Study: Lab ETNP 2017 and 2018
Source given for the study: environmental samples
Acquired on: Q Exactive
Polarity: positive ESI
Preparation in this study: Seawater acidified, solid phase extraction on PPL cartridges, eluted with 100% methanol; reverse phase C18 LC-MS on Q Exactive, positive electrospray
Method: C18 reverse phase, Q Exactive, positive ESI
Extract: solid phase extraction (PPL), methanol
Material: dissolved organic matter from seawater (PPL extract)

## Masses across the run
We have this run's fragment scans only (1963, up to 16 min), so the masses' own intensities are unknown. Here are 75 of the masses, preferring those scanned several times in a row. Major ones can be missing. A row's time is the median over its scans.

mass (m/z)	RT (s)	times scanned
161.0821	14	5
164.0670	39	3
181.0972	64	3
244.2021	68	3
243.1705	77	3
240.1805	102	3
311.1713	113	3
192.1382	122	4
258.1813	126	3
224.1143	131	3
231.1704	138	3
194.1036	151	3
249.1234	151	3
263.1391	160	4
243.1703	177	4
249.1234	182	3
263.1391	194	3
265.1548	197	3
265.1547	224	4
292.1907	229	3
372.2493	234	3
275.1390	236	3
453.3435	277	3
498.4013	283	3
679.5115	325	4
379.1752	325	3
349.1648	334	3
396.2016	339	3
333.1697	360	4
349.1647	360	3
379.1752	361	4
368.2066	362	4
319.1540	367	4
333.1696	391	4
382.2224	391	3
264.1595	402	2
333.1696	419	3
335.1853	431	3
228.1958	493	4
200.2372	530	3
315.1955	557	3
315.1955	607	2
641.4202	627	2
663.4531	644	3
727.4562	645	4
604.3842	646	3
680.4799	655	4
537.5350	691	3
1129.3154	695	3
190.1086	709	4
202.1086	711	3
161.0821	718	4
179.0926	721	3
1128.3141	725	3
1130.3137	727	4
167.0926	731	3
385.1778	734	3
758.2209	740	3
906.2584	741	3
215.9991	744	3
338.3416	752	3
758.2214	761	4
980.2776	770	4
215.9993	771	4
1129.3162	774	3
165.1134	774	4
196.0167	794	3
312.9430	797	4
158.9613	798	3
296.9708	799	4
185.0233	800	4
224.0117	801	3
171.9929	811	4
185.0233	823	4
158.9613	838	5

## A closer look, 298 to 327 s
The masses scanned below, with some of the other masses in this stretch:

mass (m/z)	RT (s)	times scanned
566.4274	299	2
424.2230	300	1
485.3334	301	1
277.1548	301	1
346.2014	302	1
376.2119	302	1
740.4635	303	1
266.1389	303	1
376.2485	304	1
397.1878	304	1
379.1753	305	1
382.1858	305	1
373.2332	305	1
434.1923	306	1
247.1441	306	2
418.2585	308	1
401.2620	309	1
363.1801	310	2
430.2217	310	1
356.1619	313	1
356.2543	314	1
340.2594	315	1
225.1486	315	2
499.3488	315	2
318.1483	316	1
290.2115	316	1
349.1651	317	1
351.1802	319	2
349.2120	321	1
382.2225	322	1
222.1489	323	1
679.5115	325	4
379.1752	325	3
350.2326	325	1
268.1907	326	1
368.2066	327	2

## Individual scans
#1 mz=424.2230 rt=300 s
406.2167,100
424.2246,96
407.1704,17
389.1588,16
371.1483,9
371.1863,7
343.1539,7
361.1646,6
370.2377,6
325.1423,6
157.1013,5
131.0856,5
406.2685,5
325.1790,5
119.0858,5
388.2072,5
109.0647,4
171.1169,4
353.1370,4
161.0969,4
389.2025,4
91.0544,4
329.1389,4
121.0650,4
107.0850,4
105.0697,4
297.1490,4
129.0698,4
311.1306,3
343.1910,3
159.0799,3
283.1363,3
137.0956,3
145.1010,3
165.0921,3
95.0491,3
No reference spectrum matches. Formula: undetermined. Fragments with one fitting formula: 157.1013 C12H13+, 131.0856 C10H11+.

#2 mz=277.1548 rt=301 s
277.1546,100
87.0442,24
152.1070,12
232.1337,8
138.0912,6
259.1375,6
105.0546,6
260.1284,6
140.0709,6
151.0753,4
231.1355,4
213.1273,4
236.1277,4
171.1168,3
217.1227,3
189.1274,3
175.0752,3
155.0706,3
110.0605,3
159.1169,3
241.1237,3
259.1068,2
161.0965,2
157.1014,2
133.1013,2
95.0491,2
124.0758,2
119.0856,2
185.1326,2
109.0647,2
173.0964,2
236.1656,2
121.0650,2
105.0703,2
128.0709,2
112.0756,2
Ion formula C15H21N2O3+; adduct and structure open. This scan alone may not settle the call. (p = 0.95).
Fragment ions:
- 87.0442 C4H7O2+
- 95.0491 C6H7O+
- 105.0546 C4H9O3+
- 105.0703 C8H9+
- 109.0647 C7H9O+
- 110.0605 C6H8NO+
- 112.0756 C6H10NO+
- 119.0856 C9H11+
- 121.0650 C8H9O+
- 124.0758 C7H10NO+
- 128.0709 C6H10NO2+
- 133.1013 C10H13+
- 138.0912 C8H12NO+
- 140.0709 C7H10NO2+
- 151.0753 C9H11O2+
- 152.1070 C9H14NO+
- 155.0706 C8H11O3+
- 157.1014 C12H13+
- 159.1169 C12H15+
- 161.0965 C11H13O+
- 171.1168 C13H15+
- 173.0964 C12H13O+
- 175.0752 C11H11O2+
- 185.1326 C14H17+ (loss of CH4N2O3)
- 189.1274 C13H17O+ (loss of C2H4N2O2)
- 217.1227 C14H17O2+ (loss of CH4N2O)
- 232.1337 C14H18NO2+ (loss of CH3NO)
- 236.1277 C13H18NO3+ (loss of C2H3N)
- 260.1284 C15H18NO3+ (loss of NH3)
- 277.1546 C15H21N2O3+ precursor

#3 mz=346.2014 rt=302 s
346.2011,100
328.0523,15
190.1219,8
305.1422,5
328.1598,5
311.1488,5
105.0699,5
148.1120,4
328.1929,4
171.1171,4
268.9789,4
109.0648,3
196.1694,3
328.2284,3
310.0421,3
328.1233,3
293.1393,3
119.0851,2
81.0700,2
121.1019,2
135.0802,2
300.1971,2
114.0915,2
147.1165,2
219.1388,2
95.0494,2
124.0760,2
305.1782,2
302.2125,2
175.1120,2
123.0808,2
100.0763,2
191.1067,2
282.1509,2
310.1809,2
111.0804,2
Best ion formula, uncertain: C20H28NO4+. (p = 0.81).
Fragment ions:
- 81.0700 C6H9+
- 95.0494 C6H7O+
- 100.0763 C5H10NO+
- 105.0699 C8H9+
- 109.0648 C7H9O+
- 111.0804 C7H11O+
- 114.0915 C6H12NO+
- 119.0851 C9H11+
- 121.1019 C9H13+
- 123.0808 C8H11O+
- 124.0760 C7H10NO+
- 135.0802 C9H11O+
- 147.1165 C11H15+
- 148.1120 C10H14N+
- 171.1171 C13H15+
- 175.1120 C12H15O+
- 190.1219 C12H16NO+
- 191.1067 C12H15O2+
- 196.1694 C12H22NO+
- 219.1388 C14H19O2+
- 302.2125 C19H28NO2+ (loss of CO2)
- 310.1809 C20H24NO2+ (loss of 2 H2O)
- 346.2011 C20H28NO4+ precursor

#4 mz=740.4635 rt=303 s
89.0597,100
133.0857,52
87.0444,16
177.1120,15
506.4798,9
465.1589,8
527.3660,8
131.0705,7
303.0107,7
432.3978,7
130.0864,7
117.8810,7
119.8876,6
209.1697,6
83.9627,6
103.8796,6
[M+NH4]+ of C32H66O17, probably HO-PEG16-OH, OCCOCCOCCOCCOCCOCCOCCOCCOCCOCCOCCOCCOCCOCCOCCOCCO. (p = 0.80). Likely class: Organooxygen compounds.
Possible structures for C32H66O17 [M+NH4]+ (probability):
- HO-PEG16-OH, OCCOCCOCCOCCOCCOCCOCCOCCOCCOCCOCCOCCOCCOCCOCCOCCO 80%
- not listed 20%
Fragment ions:
- 87.0444 C4H7O2+
- 89.0597 C4H9O2+
- 131.0705 C6H11O3+
- 133.0857 C6H13O3+
- 177.1120 C8H17O4+

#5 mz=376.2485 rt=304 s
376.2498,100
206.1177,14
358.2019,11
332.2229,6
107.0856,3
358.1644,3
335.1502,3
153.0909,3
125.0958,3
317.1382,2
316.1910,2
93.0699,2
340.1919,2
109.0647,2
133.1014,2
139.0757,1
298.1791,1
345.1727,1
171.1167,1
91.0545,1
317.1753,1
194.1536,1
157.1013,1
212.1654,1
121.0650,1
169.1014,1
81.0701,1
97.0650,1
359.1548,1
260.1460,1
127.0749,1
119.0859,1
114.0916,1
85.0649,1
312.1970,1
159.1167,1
Best ion formula, uncertain: C22H34NO4+. (p = 0.69).
Fragment ions:
- 81.0701 C6H9+
- 85.0649 C5H9O+
- 91.0545 C7H7+
- 93.0699 C7H9+
- 97.0650 C6H9O+
- 107.0856 C8H11+
- 109.0647 C7H9O+
- 114.0916 C6H12NO+
- 119.0859 C9H11+
- 121.0650 C8H9O+
- 125.0958 C8H13O+
- 127.0749 C7H11O2+
- 133.1014 C10H13+
- 139.0757 C8H11O2+
- 153.0909 C9H13O2+
- 157.1013 C12H13+
- 159.1167 C12H15+
- 169.1014 C13H13+
- 171.1167 C13H15+
- 194.1536 C12H20NO+
- 206.1177 C12H16NO2+
- 212.1654 C12H22NO2+
- 312.1970 C20H26NO2+
- 316.1910 C19H26NO3+ (loss of C3H8O)
- 317.1753 C19H25O4+ (loss of C3H9N)
- 332.2229 C20H30NO3+ (loss of C2H4O)
- 376.2498 C22H34NO4+ precursor

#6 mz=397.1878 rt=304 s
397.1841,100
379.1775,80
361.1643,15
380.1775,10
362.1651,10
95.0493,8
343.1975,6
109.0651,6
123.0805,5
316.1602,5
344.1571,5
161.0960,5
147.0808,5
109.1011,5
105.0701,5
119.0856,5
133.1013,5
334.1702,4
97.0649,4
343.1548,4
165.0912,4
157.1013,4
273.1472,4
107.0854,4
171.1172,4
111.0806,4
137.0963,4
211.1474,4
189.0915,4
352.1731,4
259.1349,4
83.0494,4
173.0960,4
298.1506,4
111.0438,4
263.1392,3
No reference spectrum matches. Formula: undetermined. Losses from the precursor: H2O to 379.1775. Fragments with one fitting formula: 171.1172 C13H15+, 165.0912 C10H13O2+, 157.1013 C12H13+, 133.1013 C10H13+, 123.0805 C8H11O+, 119.0856 C9H11+, 109.1011 C8H13+, 109.0651 C7H9O+, 107.0854 C8H11+, 105.0701 C8H9+, 97.0649 C6H9O+, 95.0493 C6H7O+.

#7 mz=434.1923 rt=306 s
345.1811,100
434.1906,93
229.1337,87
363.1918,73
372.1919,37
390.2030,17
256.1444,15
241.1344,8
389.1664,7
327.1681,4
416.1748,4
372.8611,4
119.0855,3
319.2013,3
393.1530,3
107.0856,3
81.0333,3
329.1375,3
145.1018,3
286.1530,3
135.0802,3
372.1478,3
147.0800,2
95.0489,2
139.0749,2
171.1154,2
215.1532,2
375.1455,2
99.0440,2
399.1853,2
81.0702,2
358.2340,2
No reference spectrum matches. Formula candidates: C21H28N3O7+ 0.61. If right, neutral C21H27N3O7, [M+H]+. Assuming C21H28N3O7+: assigned product ions: 390.2030 C20H28N3O5+, 372.1919 C20H26N3O4+, 363.1918 C19H27N2O5+, 345.1811 C19H25N2O4+, 256.1444 C15H18N3O+, 241.1344 C15H17N2O+, 229.1337 C14H17N2O+. Losses from the precursor: CO2 to 390.2030.

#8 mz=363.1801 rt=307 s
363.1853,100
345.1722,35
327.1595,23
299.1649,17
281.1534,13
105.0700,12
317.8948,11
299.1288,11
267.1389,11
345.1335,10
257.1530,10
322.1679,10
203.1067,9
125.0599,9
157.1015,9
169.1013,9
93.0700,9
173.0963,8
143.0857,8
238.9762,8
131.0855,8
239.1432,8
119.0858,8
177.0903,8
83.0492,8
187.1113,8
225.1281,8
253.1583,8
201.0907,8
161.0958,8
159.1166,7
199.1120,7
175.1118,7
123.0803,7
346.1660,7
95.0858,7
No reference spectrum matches. Formula: undetermined. Losses from the precursor: 2 H2O to 327.1595, CH2O2 + H2O to 299.1649. Fragments with one fitting formula: 169.1013 C13H13+, 161.0958 C11H13O+, 159.1166 C12H15+, 157.1015 C12H13+, 143.0857 C11H11+, 131.0855 C10H11+, 125.0599 C7H9O2+, 123.0803 C8H11O+, 119.0858 C9H11+, 105.0700 C8H9+, 95.0858 C7H11+, 93.0700 C7H9+, 83.0492 C5H7O+.

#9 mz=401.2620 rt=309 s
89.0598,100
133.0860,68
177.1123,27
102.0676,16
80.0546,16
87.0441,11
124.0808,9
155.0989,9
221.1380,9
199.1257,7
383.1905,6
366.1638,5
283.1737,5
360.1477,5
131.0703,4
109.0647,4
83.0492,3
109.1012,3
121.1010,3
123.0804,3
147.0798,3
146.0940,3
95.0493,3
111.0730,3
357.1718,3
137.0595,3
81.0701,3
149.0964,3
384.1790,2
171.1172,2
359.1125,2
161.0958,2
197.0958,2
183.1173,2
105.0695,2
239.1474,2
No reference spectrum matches. Formula: undetermined. Fragments with one fitting formula: 133.0860 C6H13O3+, 89.0598 C4H9O2+, 87.0441 C4H7O2+.

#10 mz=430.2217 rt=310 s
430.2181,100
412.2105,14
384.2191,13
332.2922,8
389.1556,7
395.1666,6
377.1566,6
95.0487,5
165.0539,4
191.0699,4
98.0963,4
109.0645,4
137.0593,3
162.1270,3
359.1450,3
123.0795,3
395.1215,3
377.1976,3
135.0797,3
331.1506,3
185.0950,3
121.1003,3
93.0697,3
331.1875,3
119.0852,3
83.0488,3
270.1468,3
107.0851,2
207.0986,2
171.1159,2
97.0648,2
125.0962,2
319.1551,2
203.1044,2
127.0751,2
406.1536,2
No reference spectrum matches. Formula: undetermined. Losses from the precursor: H2O to 412.2105. Fragments with one fitting formula: 127.0751 C7H11O2+, 125.0962 C8H13O+, 119.0852 C9H11+, 109.0645 C7H9O+, 107.0851 C8H11+, 98.0963 C6H12N+, 97.0648 C6H9O+, 95.0487 C6H7O+, 93.0697 C7H9+, 83.0488 C5H7O+.

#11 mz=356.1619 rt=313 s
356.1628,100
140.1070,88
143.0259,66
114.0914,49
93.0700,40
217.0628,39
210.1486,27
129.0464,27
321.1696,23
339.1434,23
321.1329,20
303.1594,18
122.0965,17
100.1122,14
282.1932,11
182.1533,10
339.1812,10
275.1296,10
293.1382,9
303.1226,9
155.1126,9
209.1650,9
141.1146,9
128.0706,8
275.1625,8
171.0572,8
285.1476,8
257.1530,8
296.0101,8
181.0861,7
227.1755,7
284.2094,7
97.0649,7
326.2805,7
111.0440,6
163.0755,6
Likely calcium adduct ion: CaC15H28N2O5+. (p = 0.60)

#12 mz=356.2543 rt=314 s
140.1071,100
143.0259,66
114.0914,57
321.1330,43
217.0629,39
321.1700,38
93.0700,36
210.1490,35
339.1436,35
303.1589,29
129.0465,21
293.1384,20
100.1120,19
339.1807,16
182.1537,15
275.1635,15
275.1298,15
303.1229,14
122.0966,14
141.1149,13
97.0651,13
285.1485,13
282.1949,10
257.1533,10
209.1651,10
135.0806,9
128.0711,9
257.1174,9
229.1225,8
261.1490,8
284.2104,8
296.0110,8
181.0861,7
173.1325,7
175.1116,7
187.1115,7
Best ion formula, uncertain: C18H34N3O4+.

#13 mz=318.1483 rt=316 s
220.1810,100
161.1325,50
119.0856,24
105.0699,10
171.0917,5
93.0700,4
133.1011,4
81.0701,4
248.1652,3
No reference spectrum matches. Formula candidates: C13H24N3O4S+ 0.39. Fragments with one fitting formula: 171.0917 C11H11N2+, 161.1325 C12H17+, 119.0856 C9H11+, 105.0699 C8H9+.

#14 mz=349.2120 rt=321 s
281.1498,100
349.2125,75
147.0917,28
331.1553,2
Best ion formula, uncertain: C19H29N2O4+. (p = 0.58).
Fragment ions:
- 147.0917 C9H11N2+
- 281.1498 C14H21N2O4+ (loss of C5H8)
- 349.2125 C19H29N2O4+ precursor

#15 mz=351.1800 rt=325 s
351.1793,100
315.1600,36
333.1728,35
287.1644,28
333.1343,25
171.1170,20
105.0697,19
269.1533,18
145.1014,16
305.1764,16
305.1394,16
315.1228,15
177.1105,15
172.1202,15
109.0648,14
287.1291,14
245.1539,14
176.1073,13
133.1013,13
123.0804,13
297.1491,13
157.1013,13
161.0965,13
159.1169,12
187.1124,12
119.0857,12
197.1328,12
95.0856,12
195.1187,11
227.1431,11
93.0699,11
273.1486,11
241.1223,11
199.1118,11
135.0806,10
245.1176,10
Ion C19H27O6+, likely [M+H]+ of C19H26O6; structure open. (p = 0.87).
Fragment ions:
- 93.0699 C7H9+
- 95.0856 C7H11+
- 105.0697 C8H9+
- 109.0648 C7H9O+
- 119.0857 C9H11+
- 123.0804 C8H11O+
- 133.1013 C10H13+
- 135.0806 C9H11O+
- 145.1014 C11H13+
- 157.1013 C12H13+
- 159.1169 C12H15+
- 161.0965 C11H13O+
- 171.1170 C13H15+
- 187.1124 C13H15O+
- 197.1328 C15H17+
- 199.1118 C14H15O+
- 227.1431 C16H19O+
- 241.1223 C16H17O2+
- 245.1176 C15H17O3+
- 245.1539 C16H21O2+
- 269.1533 C18H21O2+
- 273.1486 C17H21O3+ (loss of C2H6O3)
- 287.1644 C18H23O3+ (loss of CH2O2 + H2O)
- 297.1491 C19H21O3+ (loss of 3 H2O)
- 305.1394 C17H21O5+ (loss of C2H6O)
- 315.1600 C19H23O4+ (loss of 2 H2O)
- 351.1793 C19H27O6+ precursor

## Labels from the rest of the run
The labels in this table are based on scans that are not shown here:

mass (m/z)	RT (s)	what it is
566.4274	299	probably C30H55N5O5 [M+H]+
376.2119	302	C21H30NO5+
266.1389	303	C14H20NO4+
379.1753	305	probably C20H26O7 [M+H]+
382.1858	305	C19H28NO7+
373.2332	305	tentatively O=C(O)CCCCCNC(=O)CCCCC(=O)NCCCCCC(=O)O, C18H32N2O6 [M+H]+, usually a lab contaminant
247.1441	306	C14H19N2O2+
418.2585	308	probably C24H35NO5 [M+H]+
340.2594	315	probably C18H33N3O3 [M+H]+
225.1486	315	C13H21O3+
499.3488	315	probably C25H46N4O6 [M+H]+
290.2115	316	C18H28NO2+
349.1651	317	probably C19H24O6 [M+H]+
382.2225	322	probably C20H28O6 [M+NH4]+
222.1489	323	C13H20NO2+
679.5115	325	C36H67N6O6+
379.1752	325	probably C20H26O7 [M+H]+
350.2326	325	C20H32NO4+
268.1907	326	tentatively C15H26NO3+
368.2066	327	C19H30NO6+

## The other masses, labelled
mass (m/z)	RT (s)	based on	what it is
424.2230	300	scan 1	no label
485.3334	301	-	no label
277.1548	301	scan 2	probably C15H21N2O3+
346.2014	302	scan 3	tentatively C20H28NO4+
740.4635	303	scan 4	likely HO-PEG16-OH, C32H66O17 [M+NH4]+, usually a lab contaminant
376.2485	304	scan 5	tentatively C22H34NO4+
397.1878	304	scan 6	no label
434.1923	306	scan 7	no label
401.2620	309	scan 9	no label
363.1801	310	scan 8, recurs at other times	no label (perhaps background, or a peak's tail)
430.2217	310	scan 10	no label
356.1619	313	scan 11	probably a calcium adduct ion
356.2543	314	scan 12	tentatively C18H34N3O4+
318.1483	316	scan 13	no label
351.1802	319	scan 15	probably C19H26O6 [M+H]+
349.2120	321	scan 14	tentatively C19H29N2O4+